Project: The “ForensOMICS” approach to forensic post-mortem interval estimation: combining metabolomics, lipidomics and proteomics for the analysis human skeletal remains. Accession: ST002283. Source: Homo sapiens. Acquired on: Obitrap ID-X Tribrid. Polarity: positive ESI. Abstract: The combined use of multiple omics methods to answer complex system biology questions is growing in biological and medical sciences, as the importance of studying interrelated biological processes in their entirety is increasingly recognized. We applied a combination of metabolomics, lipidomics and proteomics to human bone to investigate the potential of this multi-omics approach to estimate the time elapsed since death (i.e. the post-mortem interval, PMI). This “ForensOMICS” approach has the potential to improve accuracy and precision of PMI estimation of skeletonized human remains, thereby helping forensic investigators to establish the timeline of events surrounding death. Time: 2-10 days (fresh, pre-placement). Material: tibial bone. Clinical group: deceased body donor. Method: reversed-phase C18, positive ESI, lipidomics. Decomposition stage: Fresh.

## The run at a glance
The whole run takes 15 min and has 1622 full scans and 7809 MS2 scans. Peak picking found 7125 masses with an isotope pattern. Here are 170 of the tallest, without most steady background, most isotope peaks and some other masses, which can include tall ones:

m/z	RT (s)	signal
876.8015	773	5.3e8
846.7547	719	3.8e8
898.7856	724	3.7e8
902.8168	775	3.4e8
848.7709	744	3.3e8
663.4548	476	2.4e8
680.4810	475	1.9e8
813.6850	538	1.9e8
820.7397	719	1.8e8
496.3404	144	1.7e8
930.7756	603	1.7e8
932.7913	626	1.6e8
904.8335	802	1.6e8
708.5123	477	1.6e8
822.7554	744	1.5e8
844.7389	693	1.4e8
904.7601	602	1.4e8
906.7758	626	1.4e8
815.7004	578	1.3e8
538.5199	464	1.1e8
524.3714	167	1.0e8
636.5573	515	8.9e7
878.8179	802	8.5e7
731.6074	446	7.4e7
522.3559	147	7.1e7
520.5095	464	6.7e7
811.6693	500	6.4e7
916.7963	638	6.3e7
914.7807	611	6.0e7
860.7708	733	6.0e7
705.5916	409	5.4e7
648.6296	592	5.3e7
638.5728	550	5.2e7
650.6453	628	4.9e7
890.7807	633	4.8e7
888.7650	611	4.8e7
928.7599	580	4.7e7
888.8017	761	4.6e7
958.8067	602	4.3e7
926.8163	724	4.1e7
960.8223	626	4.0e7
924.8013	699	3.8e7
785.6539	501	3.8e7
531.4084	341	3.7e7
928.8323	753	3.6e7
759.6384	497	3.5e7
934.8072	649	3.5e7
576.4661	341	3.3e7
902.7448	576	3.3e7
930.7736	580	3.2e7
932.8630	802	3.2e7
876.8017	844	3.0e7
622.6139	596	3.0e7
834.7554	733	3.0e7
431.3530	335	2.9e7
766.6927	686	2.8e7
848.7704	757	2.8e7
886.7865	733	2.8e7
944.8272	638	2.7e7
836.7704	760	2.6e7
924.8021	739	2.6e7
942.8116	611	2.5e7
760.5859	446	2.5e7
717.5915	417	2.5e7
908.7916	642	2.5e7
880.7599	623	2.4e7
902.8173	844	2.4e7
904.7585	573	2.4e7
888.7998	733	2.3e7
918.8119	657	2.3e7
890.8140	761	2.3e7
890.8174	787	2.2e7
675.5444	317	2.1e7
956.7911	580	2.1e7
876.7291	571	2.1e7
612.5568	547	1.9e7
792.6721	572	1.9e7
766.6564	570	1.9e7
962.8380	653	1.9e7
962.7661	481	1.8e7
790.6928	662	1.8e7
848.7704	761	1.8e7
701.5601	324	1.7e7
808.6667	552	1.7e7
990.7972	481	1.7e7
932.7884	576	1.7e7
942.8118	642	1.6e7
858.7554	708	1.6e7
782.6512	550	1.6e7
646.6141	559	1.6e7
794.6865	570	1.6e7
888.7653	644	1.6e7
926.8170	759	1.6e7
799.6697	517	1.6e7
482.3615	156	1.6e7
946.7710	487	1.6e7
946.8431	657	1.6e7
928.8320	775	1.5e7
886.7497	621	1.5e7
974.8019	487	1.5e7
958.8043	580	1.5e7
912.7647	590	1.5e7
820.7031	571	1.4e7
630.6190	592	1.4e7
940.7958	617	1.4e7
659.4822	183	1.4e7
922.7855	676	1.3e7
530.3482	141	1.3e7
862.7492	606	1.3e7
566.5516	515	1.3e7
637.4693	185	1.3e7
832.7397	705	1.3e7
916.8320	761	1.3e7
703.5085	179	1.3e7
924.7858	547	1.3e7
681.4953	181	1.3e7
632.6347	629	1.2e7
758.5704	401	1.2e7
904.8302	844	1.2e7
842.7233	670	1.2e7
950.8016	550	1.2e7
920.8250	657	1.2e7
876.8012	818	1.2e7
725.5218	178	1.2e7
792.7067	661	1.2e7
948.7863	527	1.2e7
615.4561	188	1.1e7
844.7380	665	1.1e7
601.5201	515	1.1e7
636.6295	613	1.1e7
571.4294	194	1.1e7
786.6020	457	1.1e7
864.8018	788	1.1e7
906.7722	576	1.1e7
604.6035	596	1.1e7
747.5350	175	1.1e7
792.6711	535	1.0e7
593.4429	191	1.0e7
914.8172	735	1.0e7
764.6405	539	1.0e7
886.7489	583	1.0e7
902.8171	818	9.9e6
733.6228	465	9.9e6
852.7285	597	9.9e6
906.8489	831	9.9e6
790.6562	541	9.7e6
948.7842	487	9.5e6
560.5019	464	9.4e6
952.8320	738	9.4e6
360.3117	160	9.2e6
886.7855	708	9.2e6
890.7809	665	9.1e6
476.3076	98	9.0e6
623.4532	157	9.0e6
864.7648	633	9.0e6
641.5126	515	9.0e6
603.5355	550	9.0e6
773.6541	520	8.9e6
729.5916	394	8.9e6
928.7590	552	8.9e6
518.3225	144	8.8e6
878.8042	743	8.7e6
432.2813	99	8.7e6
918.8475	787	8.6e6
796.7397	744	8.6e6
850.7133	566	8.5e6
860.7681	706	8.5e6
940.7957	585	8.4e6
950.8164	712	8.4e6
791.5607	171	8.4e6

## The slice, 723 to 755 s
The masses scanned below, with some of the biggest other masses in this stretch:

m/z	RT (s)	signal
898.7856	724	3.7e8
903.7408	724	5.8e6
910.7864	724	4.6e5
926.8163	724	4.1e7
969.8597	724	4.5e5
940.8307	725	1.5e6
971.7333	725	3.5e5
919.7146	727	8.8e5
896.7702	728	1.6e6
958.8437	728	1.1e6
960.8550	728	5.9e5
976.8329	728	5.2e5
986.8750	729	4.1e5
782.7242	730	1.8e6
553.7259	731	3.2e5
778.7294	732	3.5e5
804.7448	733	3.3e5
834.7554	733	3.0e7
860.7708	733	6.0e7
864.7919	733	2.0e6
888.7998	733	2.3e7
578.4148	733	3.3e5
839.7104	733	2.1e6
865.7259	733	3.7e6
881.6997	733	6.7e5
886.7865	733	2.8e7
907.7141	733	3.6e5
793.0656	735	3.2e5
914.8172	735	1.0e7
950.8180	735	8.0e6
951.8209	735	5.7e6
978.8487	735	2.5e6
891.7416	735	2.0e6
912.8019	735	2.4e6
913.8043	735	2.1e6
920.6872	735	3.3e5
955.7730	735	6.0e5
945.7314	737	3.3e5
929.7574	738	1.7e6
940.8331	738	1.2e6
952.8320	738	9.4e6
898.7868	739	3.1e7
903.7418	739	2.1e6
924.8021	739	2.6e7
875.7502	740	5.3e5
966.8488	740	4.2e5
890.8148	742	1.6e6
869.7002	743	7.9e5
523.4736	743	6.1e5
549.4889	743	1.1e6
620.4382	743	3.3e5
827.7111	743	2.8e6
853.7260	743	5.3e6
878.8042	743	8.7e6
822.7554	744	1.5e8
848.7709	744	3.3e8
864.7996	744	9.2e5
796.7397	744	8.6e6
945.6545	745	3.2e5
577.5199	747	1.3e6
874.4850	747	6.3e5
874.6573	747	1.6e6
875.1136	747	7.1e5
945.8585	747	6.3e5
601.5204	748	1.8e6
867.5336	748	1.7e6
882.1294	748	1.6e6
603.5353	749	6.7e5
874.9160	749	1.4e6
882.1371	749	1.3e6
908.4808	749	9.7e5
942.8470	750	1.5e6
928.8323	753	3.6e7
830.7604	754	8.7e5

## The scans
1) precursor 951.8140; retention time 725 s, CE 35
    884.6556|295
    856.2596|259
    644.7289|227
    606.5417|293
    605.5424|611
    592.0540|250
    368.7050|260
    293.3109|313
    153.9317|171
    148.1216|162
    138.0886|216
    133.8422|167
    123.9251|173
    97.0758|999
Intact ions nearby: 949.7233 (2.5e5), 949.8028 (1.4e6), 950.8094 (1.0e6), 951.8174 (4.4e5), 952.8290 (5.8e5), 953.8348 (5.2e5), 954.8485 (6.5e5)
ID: Tentative composition C60H107N2O6+. Another ion of the same compound would help confirm this. Much of the strong signal is not assigned to this ion.

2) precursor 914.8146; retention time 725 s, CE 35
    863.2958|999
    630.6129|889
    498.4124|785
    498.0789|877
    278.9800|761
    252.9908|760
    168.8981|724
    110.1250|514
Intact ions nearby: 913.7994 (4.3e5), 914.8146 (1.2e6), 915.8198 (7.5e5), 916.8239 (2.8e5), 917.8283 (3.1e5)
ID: Tentative composition C58H108NO6+. A better scan would help confirm this. Much of the strong signal is not assigned to this ion.

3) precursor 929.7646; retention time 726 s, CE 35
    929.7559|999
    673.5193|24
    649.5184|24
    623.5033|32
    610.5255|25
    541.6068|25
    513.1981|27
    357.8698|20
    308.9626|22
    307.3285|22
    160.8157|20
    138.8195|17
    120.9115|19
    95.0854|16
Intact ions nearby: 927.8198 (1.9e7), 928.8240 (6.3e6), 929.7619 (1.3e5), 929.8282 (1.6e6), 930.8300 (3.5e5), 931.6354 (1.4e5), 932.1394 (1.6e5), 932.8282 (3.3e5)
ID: Tentative composition C61H101O6+. A better scan would help confirm this. The spectrum may be mixed.

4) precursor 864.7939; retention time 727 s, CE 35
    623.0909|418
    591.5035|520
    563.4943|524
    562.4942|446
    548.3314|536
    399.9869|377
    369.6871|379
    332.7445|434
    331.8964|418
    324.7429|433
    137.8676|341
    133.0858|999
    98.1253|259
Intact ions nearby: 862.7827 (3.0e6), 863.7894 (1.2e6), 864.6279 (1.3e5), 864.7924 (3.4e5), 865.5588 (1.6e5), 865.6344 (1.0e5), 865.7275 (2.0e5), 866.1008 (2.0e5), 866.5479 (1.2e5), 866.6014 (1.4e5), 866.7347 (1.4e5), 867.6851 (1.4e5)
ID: Tentative composition C54H104NO6+. What was isolated is the M+2 isotope of that ion.

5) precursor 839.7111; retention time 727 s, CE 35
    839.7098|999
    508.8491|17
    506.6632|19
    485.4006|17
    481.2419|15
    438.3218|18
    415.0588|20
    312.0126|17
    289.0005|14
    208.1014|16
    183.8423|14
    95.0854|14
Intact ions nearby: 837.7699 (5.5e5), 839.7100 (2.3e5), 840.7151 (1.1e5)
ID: Ion formula C52H96NaO6+; adduct and structure open. Another ion of the same compound would help confirm this.

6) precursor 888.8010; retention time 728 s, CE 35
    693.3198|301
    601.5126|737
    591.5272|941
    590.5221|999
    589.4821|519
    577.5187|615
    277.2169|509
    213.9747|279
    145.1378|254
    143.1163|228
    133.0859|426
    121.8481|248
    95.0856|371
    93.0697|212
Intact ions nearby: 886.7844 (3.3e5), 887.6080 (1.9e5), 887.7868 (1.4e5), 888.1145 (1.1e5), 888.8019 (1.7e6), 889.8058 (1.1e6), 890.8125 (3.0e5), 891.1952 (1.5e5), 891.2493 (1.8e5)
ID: Ion formula C56H106NO6+; adduct and structure open.

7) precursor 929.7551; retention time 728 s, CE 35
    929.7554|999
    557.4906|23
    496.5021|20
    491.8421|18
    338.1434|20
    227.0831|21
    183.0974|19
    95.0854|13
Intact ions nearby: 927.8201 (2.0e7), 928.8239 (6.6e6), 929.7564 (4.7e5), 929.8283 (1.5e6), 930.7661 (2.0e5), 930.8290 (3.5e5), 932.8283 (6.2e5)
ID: Tentative composition C59H102NaO6+. A better scan would help confirm this. The spectrum may be mixed.

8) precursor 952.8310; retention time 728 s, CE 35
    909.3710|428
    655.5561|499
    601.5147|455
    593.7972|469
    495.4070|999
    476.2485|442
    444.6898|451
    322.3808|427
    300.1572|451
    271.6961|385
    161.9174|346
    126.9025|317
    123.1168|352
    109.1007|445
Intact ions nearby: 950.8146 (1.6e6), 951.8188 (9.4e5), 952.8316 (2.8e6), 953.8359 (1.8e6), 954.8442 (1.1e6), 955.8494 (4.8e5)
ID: Tentative composition C61H110NO6+. A better scan would help confirm this.

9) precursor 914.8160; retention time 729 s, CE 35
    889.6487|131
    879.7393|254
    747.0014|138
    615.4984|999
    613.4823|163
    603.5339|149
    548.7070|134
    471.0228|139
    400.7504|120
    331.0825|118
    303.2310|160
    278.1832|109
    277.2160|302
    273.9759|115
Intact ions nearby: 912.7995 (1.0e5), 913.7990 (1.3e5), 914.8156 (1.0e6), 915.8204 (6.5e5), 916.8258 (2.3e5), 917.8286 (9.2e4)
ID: Tentative composition C58H108NO6+.

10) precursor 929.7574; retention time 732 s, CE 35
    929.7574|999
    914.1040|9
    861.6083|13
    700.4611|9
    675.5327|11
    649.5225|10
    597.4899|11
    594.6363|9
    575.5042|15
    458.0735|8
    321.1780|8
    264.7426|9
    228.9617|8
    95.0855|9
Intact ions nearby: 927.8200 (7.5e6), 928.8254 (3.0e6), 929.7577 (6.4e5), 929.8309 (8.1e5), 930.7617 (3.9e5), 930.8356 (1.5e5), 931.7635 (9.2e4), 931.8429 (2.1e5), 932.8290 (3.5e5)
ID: Ion formula C59H102NaO6+; adduct and structure open. Another ion of the same compound would help confirm this. The spectrum may be mixed.

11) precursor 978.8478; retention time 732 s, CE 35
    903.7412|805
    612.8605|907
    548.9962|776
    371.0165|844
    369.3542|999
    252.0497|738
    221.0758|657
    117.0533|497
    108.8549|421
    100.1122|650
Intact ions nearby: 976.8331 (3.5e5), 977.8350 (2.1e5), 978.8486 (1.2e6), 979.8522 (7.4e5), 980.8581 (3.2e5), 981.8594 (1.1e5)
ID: Tentative composition C63H112NO6+. Much of the strong signal is not assigned to this ion.

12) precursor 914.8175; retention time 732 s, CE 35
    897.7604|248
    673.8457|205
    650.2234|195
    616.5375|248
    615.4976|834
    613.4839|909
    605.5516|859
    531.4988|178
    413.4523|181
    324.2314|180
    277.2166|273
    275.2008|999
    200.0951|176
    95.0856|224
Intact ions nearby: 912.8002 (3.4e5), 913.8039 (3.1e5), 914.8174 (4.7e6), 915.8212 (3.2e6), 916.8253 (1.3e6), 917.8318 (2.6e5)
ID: Tentative composition C58H108NO6+. Confidence 0.67.
Assigned peaks: 615.4976: C39H67O5+; 605.5516: C39H73O4+; 531.4988: C32H67O5+; 324.2314: C22H30NO+; 277.2166: C18H29O2+; 275.2008: C18H27O2+; 95.0856: C7H11+

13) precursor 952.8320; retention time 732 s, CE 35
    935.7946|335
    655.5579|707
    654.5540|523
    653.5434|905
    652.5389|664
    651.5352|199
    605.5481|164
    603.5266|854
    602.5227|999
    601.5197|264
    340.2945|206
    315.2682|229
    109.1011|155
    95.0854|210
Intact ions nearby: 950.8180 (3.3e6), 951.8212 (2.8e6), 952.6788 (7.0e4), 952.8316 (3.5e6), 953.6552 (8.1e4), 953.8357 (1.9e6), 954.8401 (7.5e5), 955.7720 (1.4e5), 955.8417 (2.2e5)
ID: Tentative composition C61H110NO6+.

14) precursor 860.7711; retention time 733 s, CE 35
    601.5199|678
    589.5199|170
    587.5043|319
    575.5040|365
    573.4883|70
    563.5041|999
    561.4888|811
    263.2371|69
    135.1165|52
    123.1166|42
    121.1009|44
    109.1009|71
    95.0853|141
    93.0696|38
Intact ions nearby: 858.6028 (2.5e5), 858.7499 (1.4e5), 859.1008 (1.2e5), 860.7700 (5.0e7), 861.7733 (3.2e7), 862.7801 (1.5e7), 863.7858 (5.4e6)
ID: Level 3: TG 51:3 | C54H98O6 | [M+NH4]+.
Assigned peaks: 601.5199: C39H69O4+; 589.5199: C38H69O4+; 587.5043: C38H67O4+; 575.5040: C37H67O4+; 573.4883: C37H65O4+; 563.5041: C36H67O4+; 561.4888: C36H65O4+; 263.2371: C18H31O+; 135.1165: C10H15+; 123.1166: C9H15+; 121.1009: C9H13+; 109.1009: C8H13+; 95.0853: C7H11+

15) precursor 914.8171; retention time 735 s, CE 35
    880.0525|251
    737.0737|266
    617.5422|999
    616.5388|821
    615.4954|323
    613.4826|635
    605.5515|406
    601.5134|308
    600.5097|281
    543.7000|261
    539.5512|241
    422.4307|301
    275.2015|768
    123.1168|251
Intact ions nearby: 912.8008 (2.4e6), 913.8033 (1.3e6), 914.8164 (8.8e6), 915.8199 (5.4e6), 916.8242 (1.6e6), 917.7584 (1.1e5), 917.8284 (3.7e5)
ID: Ion formula C58H108NO6+; adduct and structure open.

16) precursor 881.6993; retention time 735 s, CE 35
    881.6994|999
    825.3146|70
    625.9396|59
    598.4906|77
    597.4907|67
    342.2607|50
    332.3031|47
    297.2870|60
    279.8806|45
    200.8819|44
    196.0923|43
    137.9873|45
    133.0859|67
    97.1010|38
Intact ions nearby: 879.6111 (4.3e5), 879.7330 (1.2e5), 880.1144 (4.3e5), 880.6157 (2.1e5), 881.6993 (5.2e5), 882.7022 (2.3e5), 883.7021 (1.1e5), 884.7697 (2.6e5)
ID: Appears at about the same time as scan 14, and the two masses fit one molecule, C54H98O6, as [M+NH4]+ there and [M+K]+ here. The ion is then C54H98KO6+.

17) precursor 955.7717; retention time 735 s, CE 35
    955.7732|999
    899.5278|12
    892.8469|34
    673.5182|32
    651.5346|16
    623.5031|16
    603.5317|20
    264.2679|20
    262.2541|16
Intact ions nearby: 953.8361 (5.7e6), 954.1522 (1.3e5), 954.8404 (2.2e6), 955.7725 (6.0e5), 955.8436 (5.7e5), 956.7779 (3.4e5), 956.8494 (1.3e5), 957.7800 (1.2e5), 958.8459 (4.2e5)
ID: Tentative composition C61H104NaO6+. Confidence 0.89. Class: Glycerolipids.
Assigned peaks: 955.7732: precursor; 651.5346: C43H71O4+; 623.5031: C41H67O4+; 603.5317: C37H72NaO4+

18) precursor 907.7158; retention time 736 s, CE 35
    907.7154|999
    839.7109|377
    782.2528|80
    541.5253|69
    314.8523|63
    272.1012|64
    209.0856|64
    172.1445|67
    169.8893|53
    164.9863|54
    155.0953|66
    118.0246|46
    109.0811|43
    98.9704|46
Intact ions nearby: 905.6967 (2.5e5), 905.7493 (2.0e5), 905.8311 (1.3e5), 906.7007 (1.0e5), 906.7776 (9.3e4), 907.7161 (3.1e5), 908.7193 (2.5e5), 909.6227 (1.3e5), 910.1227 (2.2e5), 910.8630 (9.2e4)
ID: Ion formula C56H100KO6+; adduct and structure open. Another ion of the same compound would help confirm this.

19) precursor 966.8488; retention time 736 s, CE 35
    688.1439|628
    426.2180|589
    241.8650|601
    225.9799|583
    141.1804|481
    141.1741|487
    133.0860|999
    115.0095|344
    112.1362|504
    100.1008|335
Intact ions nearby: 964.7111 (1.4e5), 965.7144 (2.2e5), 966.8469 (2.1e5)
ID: Ion C62H112NO6+, likely [M+NH4]+ of C62H108O6; structure open. Much of the strong signal is not assigned to this ion.

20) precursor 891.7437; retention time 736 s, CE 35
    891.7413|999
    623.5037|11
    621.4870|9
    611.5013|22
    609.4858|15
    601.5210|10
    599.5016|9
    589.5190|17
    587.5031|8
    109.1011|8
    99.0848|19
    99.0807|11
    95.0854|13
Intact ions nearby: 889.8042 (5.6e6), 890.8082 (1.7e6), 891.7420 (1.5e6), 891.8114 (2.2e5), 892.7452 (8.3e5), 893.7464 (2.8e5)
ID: Elutes with scan 18, and the two masses fit one molecule, C56H100O6, as [M+K]+ there and [M+Na]+ here. The ion is then C56H100NaO6+.
Assigned peaks: 891.7413: precursor; 623.5037: C41H67O4+; 621.4870: C39H66NaO4+; 601.5210: C39H69O4+; 589.5190: C38H69O4+; 587.5031: C38H67O4+; 109.1011: C8H13+; 99.0807: C6H11O+; 95.0854: C7H11+

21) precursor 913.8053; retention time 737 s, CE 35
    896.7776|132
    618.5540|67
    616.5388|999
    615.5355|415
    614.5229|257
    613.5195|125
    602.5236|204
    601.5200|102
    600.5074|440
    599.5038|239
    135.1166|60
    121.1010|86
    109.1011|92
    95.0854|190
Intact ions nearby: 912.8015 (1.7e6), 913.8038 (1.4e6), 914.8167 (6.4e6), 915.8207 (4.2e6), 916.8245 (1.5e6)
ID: Ion formula C58H106NO6+; adduct and structure open. What was isolated is the M+1 isotope of that ion.

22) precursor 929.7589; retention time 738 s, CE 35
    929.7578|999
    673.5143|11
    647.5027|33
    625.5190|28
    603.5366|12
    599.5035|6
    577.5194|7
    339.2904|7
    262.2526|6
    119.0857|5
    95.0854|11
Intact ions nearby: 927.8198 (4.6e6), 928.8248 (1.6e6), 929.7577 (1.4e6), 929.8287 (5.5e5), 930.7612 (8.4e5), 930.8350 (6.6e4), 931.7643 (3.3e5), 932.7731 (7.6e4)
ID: Tentative composition C59H102NaO6+.
Assigned peaks: 929.7578: precursor; 673.5143: C43H70NaO4+; 625.5190: C41H69O4+; 603.5366: C39H71O4+; 599.5035: C39H67O4+; 577.5194: C37H69O4+; 339.2904: C21H39O3+; 119.0857: C9H11+; 95.0854: C7H11+

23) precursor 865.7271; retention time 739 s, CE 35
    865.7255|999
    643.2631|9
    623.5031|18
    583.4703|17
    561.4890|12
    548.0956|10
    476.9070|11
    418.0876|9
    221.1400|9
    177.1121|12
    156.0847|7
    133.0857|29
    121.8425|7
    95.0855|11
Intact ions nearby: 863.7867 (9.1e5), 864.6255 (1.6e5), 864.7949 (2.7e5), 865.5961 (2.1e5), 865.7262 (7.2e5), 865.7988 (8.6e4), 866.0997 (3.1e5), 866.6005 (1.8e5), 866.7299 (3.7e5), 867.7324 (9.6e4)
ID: Elutes with scan 14, and the two masses fit one molecule, C54H98O6, as [M+NH4]+ there and [M+Na]+ here. That would make the ion C54H98NaO6+.
Assigned peaks: 865.7255: precursor; 623.5031: C39H68NaO4+; 561.4890: C36H65O4+; 95.0855: C7H11+

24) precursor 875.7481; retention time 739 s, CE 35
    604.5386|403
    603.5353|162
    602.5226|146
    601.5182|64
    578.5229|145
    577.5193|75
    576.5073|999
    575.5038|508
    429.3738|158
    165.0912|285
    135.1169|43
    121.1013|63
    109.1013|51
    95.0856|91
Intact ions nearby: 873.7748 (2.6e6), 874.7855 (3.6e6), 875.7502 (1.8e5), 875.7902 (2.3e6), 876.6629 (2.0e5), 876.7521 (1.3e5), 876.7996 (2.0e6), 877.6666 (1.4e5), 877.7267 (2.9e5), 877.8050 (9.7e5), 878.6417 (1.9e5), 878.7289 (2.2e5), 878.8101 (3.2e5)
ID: Low-mass fragments fit 165.0912 C10H13O2+, 121.1013 C9H13+, 109.1013 C8H13+, 95.0856 C7H11+. The spectrum may be mixed.

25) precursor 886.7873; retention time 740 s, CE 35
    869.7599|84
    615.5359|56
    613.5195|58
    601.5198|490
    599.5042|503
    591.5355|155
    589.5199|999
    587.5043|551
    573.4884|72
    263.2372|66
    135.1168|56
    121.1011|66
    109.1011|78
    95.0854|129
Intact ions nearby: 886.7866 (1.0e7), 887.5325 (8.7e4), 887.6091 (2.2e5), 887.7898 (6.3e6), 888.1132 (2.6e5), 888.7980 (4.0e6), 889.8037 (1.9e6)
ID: Elutes with scan 18, and together they fit one molecule, C56H100O6, as [M+K]+ there and [M+NH4]+ here. Level 3: TG 53:4 | C56H100O6 | [M+NH4]+.
Assigned peaks: 869.7599: C56H101O6+ (NH3 lost); 615.5359: C40H71O4+; 613.5195: C40H69O4+; 601.5198: C39H69O4+; 599.5042: C39H67O4+; 591.5355: C38H71O4+; 589.5199: C38H69O4+; 587.5043: C38H67O4+; 573.4884: C37H65O4+; 263.2372: C18H31O+; 135.1168: C10H15+; 121.1011: C9H13+; 109.1011: C8H13+; 95.0854: C7H11+

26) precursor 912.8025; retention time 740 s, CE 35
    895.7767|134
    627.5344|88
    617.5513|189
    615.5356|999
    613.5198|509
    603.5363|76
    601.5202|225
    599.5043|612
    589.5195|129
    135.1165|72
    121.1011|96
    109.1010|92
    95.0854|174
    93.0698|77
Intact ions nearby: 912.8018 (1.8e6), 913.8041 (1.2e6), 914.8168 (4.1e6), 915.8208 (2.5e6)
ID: Lipid: TG 55:5 (C58H102O6, [M+NH4]+).
Assigned peaks: 895.7767: C58H103O6+ (NH3 lost); 627.5344: C41H71O4+; 617.5513: C40H73O4+; 615.5356: C40H71O4+; 613.5198: C40H69O4+; 603.5363: C39H71O4+; 601.5202: C39H69O4+; 599.5043: C39H67O4+; 589.5195: C38H69O4+; 135.1165: C10H15+; 121.1011: C9H13+; 109.1010: C8H13+; 95.0854: C7H11+; 93.0698: C7H9+

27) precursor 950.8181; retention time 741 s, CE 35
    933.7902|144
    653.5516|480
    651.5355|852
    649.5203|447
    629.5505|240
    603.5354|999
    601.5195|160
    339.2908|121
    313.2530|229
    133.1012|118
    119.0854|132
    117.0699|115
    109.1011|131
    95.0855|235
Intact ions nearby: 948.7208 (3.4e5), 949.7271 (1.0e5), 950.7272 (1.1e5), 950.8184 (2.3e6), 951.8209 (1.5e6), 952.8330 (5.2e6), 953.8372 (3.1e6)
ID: triacylglycerol; TG 58:7; C61H104O6; [M+NH4]+. Sum composition; the individual chains are not resolved.
Assigned peaks: 933.7902: C61H105O6+ (NH3 lost); 653.5516: C43H73O4+; 651.5355: C43H71O4+; 649.5203: C43H69O4+; 629.5505: C41H73O4+; 603.5354: C39H71O4+; 601.5195: C39H69O4+; 339.2908: C24H37N+•; 313.2530: C22H33O+; 133.1012: C10H13+; 119.0854: C9H11+; 117.0699: C9H9+; 109.1011: C8H13+; 95.0855: C7H11+

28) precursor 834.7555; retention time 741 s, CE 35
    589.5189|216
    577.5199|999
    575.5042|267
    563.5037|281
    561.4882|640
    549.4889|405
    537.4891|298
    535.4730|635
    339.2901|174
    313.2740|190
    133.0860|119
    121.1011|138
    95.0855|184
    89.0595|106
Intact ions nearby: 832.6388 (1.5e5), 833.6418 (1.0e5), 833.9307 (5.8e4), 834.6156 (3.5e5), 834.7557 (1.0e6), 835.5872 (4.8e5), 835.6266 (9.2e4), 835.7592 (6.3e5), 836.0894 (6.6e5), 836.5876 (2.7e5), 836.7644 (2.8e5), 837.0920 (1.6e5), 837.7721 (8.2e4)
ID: Level 3: TG 49:2 | C52H96O6 | [M+NH4]+.
Assigned peaks: 589.5189: C38H69O4+; 577.5199: C37H69O4+; 575.5042: C37H67O4+; 563.5037: C36H67O4+; 561.4882: C36H65O4+; 549.4889: C35H65O4+; 537.4891: C34H65O4+; 535.4730: C34H63O4+; 339.2901: C21H39O3+; 313.2740: C19H37O3+; 121.1011: C9H13+; 95.0855: C7H11+

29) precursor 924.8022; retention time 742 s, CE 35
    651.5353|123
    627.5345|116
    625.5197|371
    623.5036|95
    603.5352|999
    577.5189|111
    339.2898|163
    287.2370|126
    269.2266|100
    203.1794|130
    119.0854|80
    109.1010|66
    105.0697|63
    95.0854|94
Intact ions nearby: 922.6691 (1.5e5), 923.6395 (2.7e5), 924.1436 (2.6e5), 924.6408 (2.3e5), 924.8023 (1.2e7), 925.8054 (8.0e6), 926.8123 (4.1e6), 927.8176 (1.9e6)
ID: This mass peaks at the same time as that of scan 7, and the two masses fit one molecule, C59H102O6, as [M+Na]+ there and [M+NH4]+ here. The ion is then C59H106NO6+.
Assigned peaks: 651.5353: C43H71O4+; 627.5345: C41H71O4+; 625.5197: C41H69O4+; 623.5036: C41H67O4+; 603.5352: C39H71O4+; 577.5189: C37H69O4+; 339.2898: C21H39O3+; 287.2370: C20H31O+; 269.2266: C20H29+; 203.1794: C15H23+; 119.0854: C9H11+; 109.1010: C8H13+; 105.0697: C8H9+; 95.0854: C7H11+

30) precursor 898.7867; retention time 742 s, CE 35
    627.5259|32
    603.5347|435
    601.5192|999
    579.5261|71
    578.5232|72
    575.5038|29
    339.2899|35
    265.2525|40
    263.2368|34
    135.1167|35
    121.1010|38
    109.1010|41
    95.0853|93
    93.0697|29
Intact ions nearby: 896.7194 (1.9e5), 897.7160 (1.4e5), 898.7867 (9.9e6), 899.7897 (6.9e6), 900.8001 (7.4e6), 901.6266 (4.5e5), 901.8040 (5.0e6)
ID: Ion C57H104NO6+, likely [M+NH4]+ of C57H100O6; structure open. Confidence 0.99. Class: Glycerolipids.
Assigned peaks: 603.5347: C39H71O4+; 601.5192: C39H69O4+; 109.1010: C8H13+; 95.0853: C7H11+

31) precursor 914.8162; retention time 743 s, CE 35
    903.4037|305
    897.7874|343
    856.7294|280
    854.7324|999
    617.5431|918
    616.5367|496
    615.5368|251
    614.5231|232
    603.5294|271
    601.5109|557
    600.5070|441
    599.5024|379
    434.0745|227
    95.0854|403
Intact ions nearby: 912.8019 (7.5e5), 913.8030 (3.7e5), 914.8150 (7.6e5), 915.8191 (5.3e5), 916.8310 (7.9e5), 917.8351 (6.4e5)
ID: Ion C58H108NO6+, likely [M+NH4]+ of C58H104O6; structure open.

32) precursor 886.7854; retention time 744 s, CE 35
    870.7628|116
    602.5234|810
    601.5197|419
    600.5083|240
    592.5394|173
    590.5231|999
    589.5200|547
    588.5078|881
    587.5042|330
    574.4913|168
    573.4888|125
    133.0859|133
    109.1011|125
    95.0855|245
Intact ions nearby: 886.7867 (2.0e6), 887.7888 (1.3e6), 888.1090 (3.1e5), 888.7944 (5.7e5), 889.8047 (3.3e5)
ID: Elutes with scan 18, and together they fit one molecule, C56H100O6, as [M+K]+ there and [M+NH4]+ here. Level 3: TG 53:4 | C56H100O6 | [M+NH4]+.
Assigned peaks: 601.5197: C39H69O4+; 589.5200: C38H69O4+; 587.5042: C38H67O4+; 573.4888: C37H65O4+; 109.1011: C8H13+; 95.0855: C7H11+

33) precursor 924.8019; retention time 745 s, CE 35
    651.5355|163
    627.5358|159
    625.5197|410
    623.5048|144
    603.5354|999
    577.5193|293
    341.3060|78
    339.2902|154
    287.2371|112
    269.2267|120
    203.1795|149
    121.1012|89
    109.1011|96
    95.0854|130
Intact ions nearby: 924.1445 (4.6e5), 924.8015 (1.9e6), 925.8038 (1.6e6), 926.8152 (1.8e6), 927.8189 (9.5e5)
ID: This mass peaks at the same time as that of scan 7, and the two masses fit one molecule, C59H102O6, as [M+Na]+ there and [M+NH4]+ here. That would make the ion C59H106NO6+.
Assigned peaks: 651.5355: C43H71O4+; 627.5358: C41H71O4+; 625.5197: C41H69O4+; 623.5048: C41H67O4+; 603.5354: C39H71O4+; 577.5193: C37H69O4+; 341.3060: C21H41O3+; 339.2902: C21H39O3+; 287.2371: C20H31O+; 269.2267: C20H29+; 203.1795: C15H23+; 121.1012: C9H13+; 109.1011: C8H13+; 95.0854: C7H11+

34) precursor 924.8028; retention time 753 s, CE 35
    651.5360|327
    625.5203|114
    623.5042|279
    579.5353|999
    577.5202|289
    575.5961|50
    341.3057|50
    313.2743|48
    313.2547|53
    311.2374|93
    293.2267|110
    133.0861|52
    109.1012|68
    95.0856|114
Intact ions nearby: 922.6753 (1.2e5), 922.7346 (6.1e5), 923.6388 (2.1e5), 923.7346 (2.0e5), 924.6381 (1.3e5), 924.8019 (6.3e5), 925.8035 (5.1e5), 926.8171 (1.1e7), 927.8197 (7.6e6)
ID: This mass peaks at the same time as that of scan 7, and the two masses fit one molecule, C59H102O6, as [M+Na]+ there and [M+NH4]+ here. [M+NH4]+ of TG 56:6, C59H102O6 (rule-based lipid annotation).
Assigned peaks: 651.5360: C43H71O4+; 625.5203: C41H69O4+; 623.5042: C41H67O4+; 579.5353: C37H71O4+; 577.5202: C37H69O4+; 341.3057: C21H41O3+; 313.2743: C19H37O3+; 311.2374: C22H31O+; 293.2267: C22H29+; 109.1012: C8H13+; 95.0856: C7H11+

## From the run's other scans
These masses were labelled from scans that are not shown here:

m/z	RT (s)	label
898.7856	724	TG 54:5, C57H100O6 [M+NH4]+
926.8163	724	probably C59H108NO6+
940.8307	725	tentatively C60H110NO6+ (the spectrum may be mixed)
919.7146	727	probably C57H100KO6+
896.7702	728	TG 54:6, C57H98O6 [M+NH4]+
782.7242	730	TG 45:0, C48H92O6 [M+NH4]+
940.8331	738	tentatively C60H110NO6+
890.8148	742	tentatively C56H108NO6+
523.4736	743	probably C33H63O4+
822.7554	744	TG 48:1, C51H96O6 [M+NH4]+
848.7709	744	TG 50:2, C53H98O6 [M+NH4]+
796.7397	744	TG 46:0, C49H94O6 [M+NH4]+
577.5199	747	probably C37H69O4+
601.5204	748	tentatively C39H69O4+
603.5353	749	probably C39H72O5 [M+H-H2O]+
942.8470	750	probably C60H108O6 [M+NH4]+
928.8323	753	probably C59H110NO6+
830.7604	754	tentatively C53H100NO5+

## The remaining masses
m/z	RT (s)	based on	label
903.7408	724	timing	probably [M+Na]+ of the molecule that gives 898.7856 (TG 54:5)
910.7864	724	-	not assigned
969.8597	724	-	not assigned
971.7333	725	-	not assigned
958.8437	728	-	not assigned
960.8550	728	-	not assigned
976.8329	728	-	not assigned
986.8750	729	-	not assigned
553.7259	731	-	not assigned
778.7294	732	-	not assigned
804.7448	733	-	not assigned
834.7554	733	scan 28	TG 49:2, C52H96O6 [M+NH4]+
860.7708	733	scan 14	TG 51:3, C54H98O6 [M+NH4]+
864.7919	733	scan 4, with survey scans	probably an isotope peak of 860.7708
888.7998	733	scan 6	probably C56H106NO6+
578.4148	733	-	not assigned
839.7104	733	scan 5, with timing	probably [M+Na]+ of the molecule that gives 834.7554 (TG 49:2)
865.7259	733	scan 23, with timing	probably [M+Na]+ of the molecule that gives 860.7708 (TG 51:3)
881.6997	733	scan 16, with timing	probably [M+K]+ of the molecule that gives 860.7708 (TG 51:3)
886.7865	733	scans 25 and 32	TG 53:4, C56H100O6 [M+NH4]+
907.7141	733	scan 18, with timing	probably [M+K]+ of the molecule that gives 886.7865 (TG 53:4)
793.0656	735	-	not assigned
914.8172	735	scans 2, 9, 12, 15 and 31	probably C58H104O6 [M+NH4]+
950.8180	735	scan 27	TG 58:7, C61H104O6 [M+NH4]+
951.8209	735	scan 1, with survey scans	probably an isotope peak of 950.8180, and not the ion that its scan alone suggests
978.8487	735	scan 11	tentatively C63H112NO6+ (the spectrum may be mixed)
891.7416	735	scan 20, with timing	probably [M+Na]+ of the molecule that gives 886.7865 (TG 53:4)
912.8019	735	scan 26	TG 55:5, C58H102O6 [M+NH4]+
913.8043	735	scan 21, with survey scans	probably an isotope peak of 912.8019
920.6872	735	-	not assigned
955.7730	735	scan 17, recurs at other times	tentatively C61H104NaO6+ (perhaps background, or a peak's tail)
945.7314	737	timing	probably [M+K]+ of the molecule that gives 924.8021 (TG 56:6)
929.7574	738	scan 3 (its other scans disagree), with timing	tentatively C61H101O6+ (the spectrum may be mixed), though it may just be [M+Na]+ of the molecule that gives 924.8021 (TG 56:6)
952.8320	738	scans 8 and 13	tentatively C61H110NO6+
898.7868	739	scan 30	probably C57H100O6 [M+NH4]+
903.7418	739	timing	probably [M+Na]+ of the molecule that gives 898.7868 (C57H100O6)
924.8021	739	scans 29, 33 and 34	TG 56:6, C59H102O6 [M+NH4]+
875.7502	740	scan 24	not assigned
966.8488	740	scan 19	probably C62H108O6 [M+NH4]+ (the spectrum may be mixed)
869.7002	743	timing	probably [M+K]+ of the molecule that gives 848.7709 (TG 50:2)
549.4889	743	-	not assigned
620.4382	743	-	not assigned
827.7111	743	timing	probably [M+Na]+ of the molecule that gives 822.7554 (TG 48:1)
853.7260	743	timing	probably [M+Na]+ of the molecule that gives 848.7709 (TG 50:2)
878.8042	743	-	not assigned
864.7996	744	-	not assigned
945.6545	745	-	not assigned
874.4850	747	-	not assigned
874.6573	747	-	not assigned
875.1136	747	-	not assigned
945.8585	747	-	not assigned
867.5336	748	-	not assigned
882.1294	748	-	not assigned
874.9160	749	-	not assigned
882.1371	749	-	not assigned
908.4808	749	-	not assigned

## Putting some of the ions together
- At 724 s, 2 masses probably come from one molecule, TG 54:5 (C57H100O6): 898.7856 [M+NH4]+ and 903.7408 [M+Na]+.
- At 733 s, 3 masses probably come from one molecule, TG 51:3 (C54H98O6): 860.7708 [M+NH4]+, 865.7259 [M+Na]+ and 881.6997 [M+K]+.
- At 733 s, 2 masses probably come from one molecule, TG 49:2 (C52H96O6): 834.7554 [M+NH4]+ and 839.7104 [M+Na]+.
- At 733 s, 3 masses probably come from one molecule, TG 53:4 (C56H100O6): 886.7865 [M+NH4]+, 891.7416 [M+Na]+ and 907.7141 [M+K]+.
- At 739 s, 2 masses probably come from one molecule, TG 56:6 (C59H102O6): 924.8021 [M+NH4]+ and 945.7314 [M+K]+.
- At 739 s, 2 masses probably come from one molecule, C57H100O6: 898.7868 [M+NH4]+ and 903.7418 [M+Na]+.
- At 744 s, 3 masses probably come from one molecule, TG 50:2 (C53H98O6): 848.7709 [M+NH4]+, 853.7260 [M+Na]+ and 869.7002 [M+K]+.
- At 744 s, 2 masses probably come from one molecule, TG 48:1 (C51H96O6): 822.7554 [M+NH4]+ and 827.7111 [M+Na]+.